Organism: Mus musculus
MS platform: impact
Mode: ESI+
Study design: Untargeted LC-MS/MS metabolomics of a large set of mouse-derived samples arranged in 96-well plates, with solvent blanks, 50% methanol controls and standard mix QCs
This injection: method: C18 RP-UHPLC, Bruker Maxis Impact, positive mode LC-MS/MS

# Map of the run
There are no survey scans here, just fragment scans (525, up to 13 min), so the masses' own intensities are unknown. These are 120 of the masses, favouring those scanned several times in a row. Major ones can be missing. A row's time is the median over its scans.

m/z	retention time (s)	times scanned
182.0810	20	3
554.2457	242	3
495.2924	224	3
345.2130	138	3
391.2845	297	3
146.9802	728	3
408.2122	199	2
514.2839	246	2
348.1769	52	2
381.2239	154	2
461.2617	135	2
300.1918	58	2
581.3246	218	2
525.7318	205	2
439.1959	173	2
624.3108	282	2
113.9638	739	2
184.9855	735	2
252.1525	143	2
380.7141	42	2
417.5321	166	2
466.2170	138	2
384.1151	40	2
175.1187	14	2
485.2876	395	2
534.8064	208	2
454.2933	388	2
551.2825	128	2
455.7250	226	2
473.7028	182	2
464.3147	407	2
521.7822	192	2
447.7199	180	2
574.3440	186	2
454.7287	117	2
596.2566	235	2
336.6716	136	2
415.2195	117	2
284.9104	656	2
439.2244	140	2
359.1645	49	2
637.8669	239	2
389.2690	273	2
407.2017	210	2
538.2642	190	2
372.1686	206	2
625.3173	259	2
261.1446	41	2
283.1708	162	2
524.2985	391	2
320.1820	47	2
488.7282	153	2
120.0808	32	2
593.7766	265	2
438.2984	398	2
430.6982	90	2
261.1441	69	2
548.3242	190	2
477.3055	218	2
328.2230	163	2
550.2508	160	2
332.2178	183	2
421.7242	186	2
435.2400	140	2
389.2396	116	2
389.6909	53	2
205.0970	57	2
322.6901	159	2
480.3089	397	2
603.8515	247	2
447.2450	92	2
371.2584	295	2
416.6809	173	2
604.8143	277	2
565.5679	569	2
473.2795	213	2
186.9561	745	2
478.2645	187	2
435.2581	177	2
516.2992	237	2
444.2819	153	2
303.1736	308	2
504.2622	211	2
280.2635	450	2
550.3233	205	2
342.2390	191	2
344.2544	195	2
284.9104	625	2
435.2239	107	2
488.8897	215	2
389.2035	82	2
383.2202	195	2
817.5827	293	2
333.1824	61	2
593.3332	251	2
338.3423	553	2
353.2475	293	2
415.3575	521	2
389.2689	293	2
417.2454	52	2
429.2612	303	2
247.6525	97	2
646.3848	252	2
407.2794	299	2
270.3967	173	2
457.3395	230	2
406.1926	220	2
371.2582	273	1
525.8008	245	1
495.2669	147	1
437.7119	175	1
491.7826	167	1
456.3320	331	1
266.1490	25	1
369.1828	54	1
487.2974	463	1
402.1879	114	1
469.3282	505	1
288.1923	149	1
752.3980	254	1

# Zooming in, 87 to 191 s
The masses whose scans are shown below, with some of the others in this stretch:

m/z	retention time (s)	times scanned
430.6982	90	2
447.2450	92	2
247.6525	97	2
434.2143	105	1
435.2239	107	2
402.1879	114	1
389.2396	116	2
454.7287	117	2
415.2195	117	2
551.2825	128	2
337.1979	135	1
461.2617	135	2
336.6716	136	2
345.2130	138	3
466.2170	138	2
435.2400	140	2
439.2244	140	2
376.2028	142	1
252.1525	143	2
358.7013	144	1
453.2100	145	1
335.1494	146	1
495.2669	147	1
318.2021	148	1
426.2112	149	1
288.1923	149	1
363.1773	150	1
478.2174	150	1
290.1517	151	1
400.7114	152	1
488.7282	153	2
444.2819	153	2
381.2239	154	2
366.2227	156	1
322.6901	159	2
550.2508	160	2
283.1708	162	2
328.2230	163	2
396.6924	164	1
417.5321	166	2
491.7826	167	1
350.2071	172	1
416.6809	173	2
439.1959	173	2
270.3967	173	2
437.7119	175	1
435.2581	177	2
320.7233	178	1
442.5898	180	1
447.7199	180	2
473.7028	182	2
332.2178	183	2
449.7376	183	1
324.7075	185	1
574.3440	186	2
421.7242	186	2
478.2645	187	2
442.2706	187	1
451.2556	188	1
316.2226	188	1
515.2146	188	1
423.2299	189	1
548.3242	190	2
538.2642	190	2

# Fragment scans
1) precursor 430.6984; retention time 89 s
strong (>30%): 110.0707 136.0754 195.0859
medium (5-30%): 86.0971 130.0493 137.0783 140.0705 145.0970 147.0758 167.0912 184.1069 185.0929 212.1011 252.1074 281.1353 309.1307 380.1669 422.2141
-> Small ions: 167.0912 C6H15O5+, 147.0758 C5H11N2O3+, 145.0970 C6H13N2O2+, 140.0705 C7H10NO2+, 130.0493 C5H8NO3+, 110.0707 C5H8N3+. Often a marker: 110.0707 (histidine immonium); isomers are possible.

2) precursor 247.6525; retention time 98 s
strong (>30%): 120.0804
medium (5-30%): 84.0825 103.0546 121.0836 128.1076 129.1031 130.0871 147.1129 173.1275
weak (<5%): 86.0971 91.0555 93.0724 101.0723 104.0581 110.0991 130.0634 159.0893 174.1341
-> No annotation.

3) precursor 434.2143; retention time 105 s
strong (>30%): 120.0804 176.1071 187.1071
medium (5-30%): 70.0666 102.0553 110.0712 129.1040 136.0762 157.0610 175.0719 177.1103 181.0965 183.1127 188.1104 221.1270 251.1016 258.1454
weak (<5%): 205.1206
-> Small ions: 157.0610 C6H9N2O3+, 110.0712 C5H8N3+, 102.0553 C4H8NO2+.

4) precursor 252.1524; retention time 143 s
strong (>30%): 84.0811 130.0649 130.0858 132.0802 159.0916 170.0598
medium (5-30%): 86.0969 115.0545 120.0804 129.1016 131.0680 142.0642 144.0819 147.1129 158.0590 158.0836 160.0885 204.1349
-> Small ions: 132.0802 C9H10N+, 86.0969 C5H12N+, 84.0811 C5H10N+. Often a marker: 86.0969 (leucine or isoleucine immonium), 84.0811 (lysine or pipecolate immonium); isomers are possible.

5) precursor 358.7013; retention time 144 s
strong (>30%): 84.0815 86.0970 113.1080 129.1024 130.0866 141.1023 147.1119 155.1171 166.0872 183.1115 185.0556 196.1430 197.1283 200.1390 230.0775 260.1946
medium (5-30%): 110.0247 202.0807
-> Small ions: 141.1023 C7H13N2O+, 130.0866 C6H12NO2+.

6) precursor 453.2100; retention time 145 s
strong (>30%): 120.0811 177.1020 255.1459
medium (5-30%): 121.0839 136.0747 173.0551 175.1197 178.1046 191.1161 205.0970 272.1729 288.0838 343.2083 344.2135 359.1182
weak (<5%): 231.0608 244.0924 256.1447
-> Small ions: 173.0551 C6H9N2O4+.

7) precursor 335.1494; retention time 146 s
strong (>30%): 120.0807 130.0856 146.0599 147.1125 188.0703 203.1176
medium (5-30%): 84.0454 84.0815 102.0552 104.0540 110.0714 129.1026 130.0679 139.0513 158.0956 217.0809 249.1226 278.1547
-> Small ions: 147.1125 C6H15N2O2+, 110.0714 C5H8N3+, 102.0552 C4H8NO2+. Often a marker: 110.0714 (histidine immonium); isomers are possible.

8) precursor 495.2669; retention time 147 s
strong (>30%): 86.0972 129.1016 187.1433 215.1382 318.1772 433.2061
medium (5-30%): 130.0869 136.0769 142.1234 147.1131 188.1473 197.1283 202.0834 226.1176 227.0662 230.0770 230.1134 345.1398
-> Small ions: 147.1131 C6H15N2O2+.

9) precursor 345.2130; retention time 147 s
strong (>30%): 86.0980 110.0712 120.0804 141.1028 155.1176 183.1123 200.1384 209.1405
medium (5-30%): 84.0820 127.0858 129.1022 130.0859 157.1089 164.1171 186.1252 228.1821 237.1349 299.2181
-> C15H29N4O5+; most likely C15H28N4O5 as [M+H]+. No structure assigned. A better scan would help confirm this.
Peak formulas, by exact mass:
- 237.1349: C13H19NO3+•
- 200.1384: C9H18N3O2+ (C6H11NO3 lost)
- 183.1123: C9H15N2O2+ (C6H14N2O3 lost)
- 164.1171: C9H14N3+ (C6H15NO5 lost)
- 157.1089: C6H13N4O+ (C9H16O4 lost)
- 155.1176: C8H15N2O+ (C7H14N2O4 lost)
- 141.1028: C7H13N2O+
- 130.0859: C6H12NO2+
- 127.0858: C6H11N2O+
- 110.0712: C5H8N3+
Ranked candidates for C15H28N4O5 [M+H]+:
- Asn-Val-Leu, CC(C)CC(NC(=O)C(NC(=O)C(N)CC(N)=O)C(C)C)C(=O)O: 0.15
- Asn-Val-Ile, CCC(C)C(NC(=O)C(NC(=O)C(N)CC(N)=O)C(C)C)C(=O)O: 0.04
- none of these: 0.81

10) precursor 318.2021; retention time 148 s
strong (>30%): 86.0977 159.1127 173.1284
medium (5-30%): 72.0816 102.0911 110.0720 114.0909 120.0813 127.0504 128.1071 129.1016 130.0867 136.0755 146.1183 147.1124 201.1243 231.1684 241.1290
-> C14H28N3O5+; most likely C14H27N3O5 as [M+H]+. No structure assigned. Likely class: Carboxylic acids and derivatives.
Peak formulas, by exact mass:
- 173.1284: C8H17N2O2+ (C6H11NO3 lost)
- 159.1127: C7H15N2O2+ (C7H13NO3 lost)
- 147.1124: C6H15N2O2+ (C8H13NO3 lost)
- 146.1183: C7H16NO2+ (C7H12N2O3 lost)
- 130.0867: C6H12NO2+ (C8H16N2O3 lost)
- 128.1071: C7H14NO+ (C7H14N2O4 lost)
- 127.0504: C5H7N2O2+ (C9H21NO3 lost)
- 114.0909: C6H12NO+
- 110.0720: C5H8N3+
- 102.0911: C5H12NO+
- 72.0816: C4H10N+
Ranked candidates for C14H27N3O5 [M+H]+:
- Ser-Val-Ile, CCC(C)C(NC(=O)C(NC(=O)C(N)CO)C(C)C)C(=O)O: 0.20
- Ser-Val-Leu, CC(C)CC(NC(=O)C(NC(=O)C(N)CO)C(C)C)C(=O)O: 0.15
- Ser-Leu-Val, CC(C)CC(NC(=O)C(N)CO)C(=O)NC(C(=O)O)C(C)C: 0.07
- none of these: 0.58

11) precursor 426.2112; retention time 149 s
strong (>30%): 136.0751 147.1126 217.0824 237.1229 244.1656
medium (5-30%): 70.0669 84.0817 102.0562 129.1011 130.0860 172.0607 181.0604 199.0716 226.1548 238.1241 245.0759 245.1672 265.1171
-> Small ions: 147.1126 C6H15N2O2+, 130.0860 C6H12NO2+.

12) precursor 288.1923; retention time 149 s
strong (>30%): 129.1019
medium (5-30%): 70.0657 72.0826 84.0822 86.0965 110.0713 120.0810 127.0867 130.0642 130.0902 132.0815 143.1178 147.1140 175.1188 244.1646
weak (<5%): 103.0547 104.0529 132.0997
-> C13H26N3O4+; most likely C13H25N3O4 as [M+H]+. No structure assigned.
Peak formulas, by exact mass:
- 244.1646: C11H22N3O3+ (C2H4O lost)
- 143.1178: C7H15N2O+ (C6H11NO3 lost)
- 132.0815: C9H10N+
- 130.0642: C9H8N+
- 127.0867: C6H11N2O+ (C7H15NO3 lost)
- 110.0713: C5H8N3+ (C8H18O4 lost)
- 86.0965: C5H12N+
- 70.0657: C4H8N+
Ranked candidates for C13H25N3O4 [M+H]+:
- Gly-Val-Ile, CCC(C)C(NC(=O)C(NC(=O)CN)C(C)C)C(=O)O: 0.09
- Gly-Val-Leu, CC(C)CC(NC(=O)C(NC(=O)CN)C(C)C)C(=O)O: 0.07
- none of these: 0.84

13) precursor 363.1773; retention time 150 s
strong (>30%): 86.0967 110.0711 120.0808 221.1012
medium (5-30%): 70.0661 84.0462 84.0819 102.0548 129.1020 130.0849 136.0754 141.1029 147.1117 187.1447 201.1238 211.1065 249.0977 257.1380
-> Likely Thyrotropin releasing hormone, NC(=O)C1CCCN1C(=O)C(Cc1cnc[nH]1)NC(=O)C1CCC(=O)N1 or a close isomer (C16H22N6O4, [M+H]+). Likely class: Polypeptides.
Peak formulas, by exact mass:
- 249.0977: C11H13N4O3+ (C5H10N2O lost)
- 201.1238: C9H17N2O3+ (C7H6N4O lost)
- 187.1447: C9H19N2O2+ (C7H4N4O2 lost)
- 141.1029: C7H13N2O+
- 110.0711: C5H8N3+
- 102.0548: C4H8NO2+
- 86.0967: C5H12N+

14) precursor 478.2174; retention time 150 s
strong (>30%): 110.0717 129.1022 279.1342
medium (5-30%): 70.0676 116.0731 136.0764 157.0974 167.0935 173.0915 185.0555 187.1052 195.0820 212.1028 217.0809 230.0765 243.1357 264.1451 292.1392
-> Small ions: 173.0915 C7H13N2O3+, 157.0974 C7H13N2O2+.

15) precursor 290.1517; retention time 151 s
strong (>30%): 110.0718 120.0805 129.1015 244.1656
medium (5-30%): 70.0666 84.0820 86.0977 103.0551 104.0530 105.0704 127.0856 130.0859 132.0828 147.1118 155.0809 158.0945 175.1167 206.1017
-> Small ions: 155.0809 C7H11N2O2+, 130.0859 C6H12NO2+.

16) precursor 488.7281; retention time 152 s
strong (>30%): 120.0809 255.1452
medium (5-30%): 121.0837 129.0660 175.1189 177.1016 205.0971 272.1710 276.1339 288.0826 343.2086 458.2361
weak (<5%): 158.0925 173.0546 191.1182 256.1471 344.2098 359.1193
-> Small ions: 129.0660 C5H9N2O2+.

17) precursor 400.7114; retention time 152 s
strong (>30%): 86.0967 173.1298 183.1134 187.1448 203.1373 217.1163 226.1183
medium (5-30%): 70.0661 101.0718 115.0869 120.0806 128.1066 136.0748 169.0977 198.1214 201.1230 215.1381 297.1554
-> Small ions: 128.1066 C7H14NO+, 115.0869 C5H11N2O+, 86.0967 C5H12N+. Often a marker: 86.0967 (leucine or isoleucine immonium); isomers are possible.

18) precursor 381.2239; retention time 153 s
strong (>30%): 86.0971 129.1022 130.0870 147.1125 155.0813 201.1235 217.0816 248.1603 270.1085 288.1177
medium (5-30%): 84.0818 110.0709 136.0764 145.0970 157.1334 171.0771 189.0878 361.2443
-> Small ions: 157.1334 C8H17N2O+, 155.0813 C7H11N2O2+, 147.1125 C6H15N2O2+, 145.0970 C6H13N2O2+, 110.0709 C5H8N3+. Often a marker: 110.0709 (histidine immonium); isomers are possible.

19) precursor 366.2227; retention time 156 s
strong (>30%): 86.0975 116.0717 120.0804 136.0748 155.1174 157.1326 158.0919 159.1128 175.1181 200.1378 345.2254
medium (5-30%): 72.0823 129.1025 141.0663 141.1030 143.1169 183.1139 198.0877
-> Small ions: 159.1128 C7H15N2O2+, 158.0919 C6H12N3O2+, 155.1174 C8H15N2O+.

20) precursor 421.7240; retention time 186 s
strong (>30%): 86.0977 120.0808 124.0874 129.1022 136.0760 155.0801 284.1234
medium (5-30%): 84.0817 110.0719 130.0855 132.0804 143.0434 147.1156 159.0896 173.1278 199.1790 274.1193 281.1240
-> Small ions: 132.0804 C9H10N+.

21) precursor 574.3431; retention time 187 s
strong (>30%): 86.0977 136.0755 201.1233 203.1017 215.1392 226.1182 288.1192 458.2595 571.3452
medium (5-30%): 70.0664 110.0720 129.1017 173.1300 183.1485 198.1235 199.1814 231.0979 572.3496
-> C26H48N5O9+; most likely C26H47N5O9 as [M+H]+. No structure assigned. A better scan would help confirm this.
Peak formulas, by exact mass:
- 458.2595: C20H36N5O7+ (C6H12O2 lost)
- 288.1192: C11H18N3O6+
- 231.0979: C9H15N2O5+
- 226.1182: C10H16N3O3+
- 215.1392: C10H19N2O3+
- 203.1017: C8H15N2O4+
- 201.1233: C9H17N2O3+
- 198.1235: C9H16N3O2+
- 183.1485: C10H19N2O+
- 110.0720: C5H8N3+

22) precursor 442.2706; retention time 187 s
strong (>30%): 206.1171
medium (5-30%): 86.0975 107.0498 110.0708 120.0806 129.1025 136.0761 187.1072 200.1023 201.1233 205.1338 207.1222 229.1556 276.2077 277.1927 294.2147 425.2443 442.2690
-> C25H36N3O4+; most likely C25H35N3O4 as [M+H]+. No structure assigned.
Peak formulas, by exact mass:
- 442.2690: C25H36N3O4+ (precursor)
- 425.2443: C25H33N2O4+ (NH3 lost)
- 206.1171: C12H16NO2+
- 205.1338: C12H17N2O+
- 201.1233: C9H17N2O3+
- 200.1023: C8H14N3O3+
- 187.1072: C8H15N2O3+
- 110.0708: C5H8N3+
- 107.0498: C7H7O+
Ranked candidates for C25H35N3O4 [M+H]+:
- NCCCCN(CCCNC(=O)CCc1ccc(O)cc1)C(=O)CCc1ccc(O)cc1 (in silico): 0.13
- O=C(CCc1ccc(O)cc1)NCCCCNCCCNC(=O)CCc1ccc(O)cc1 (in silico): 0.05
- none of these: 0.82

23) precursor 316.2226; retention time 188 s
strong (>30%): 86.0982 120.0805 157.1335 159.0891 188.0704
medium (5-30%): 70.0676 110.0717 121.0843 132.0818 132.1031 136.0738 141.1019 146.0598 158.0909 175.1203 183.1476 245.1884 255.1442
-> Best ion formula, uncertain: C15H30N3O4+. A better scan would help confirm this.

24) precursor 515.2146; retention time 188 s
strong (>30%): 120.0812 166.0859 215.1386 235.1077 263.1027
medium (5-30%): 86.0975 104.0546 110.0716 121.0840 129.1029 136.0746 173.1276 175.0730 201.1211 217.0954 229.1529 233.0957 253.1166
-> Small ions: 110.0716 C5H8N3+.

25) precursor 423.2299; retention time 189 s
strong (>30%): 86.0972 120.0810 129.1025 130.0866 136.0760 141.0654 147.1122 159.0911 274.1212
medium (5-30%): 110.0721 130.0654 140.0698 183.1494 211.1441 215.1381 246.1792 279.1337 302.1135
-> Small ions: 159.0911 C10H11N2+, 147.1122 C6H15N2O2+, 141.0654 C6H9N2O2+, 130.0866 C6H12NO2+, 130.0654 C9H8N+. Often a marker: 159.0911 (tryptophan immonium), 130.0654 (indole methylene); isomers are possible.

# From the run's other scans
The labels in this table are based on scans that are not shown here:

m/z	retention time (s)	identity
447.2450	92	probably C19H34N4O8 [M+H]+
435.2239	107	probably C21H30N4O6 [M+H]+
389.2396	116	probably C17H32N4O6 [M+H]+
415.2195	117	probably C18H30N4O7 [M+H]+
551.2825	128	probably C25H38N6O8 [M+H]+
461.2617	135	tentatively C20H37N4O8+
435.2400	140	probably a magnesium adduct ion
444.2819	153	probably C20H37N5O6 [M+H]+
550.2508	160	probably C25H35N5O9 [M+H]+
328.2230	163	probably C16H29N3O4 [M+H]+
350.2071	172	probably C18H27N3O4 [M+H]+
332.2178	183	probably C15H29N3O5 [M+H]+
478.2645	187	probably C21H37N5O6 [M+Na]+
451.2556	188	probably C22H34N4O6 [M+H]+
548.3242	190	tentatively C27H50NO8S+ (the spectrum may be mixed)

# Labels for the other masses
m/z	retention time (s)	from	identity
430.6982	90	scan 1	unknown
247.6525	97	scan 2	unknown
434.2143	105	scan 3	unknown
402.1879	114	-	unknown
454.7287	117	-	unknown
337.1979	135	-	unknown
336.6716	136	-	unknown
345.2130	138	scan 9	probably C15H28N4O5 [M+H]+
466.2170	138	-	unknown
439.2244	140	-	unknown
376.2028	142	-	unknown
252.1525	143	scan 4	unknown
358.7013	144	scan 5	unknown
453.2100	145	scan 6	unknown
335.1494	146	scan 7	unknown
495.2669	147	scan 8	unknown
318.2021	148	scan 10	probably C14H27N3O5 [M+H]+
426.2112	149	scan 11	unknown
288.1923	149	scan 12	probably C13H25N3O4 [M+H]+
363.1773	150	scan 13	likely Thyrotropin releasing hormone or an isomer, C16H22N6O4 [M+H]+
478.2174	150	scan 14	unknown
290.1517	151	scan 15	unknown
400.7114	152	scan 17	unknown
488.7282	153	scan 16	unknown
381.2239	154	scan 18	unknown
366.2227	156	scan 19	unknown
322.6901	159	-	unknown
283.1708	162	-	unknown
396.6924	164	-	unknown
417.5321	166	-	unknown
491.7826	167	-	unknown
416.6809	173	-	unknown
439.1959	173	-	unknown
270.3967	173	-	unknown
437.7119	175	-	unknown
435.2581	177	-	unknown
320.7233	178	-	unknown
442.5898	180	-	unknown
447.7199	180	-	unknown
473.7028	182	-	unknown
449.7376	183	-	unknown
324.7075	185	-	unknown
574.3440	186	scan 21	probably C26H47N5O9 [M+H]+
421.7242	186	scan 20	unknown
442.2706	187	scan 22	probably C25H35N3O4 [M+H]+
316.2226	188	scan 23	tentatively C15H30N3O4+
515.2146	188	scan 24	unknown
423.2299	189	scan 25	unknown
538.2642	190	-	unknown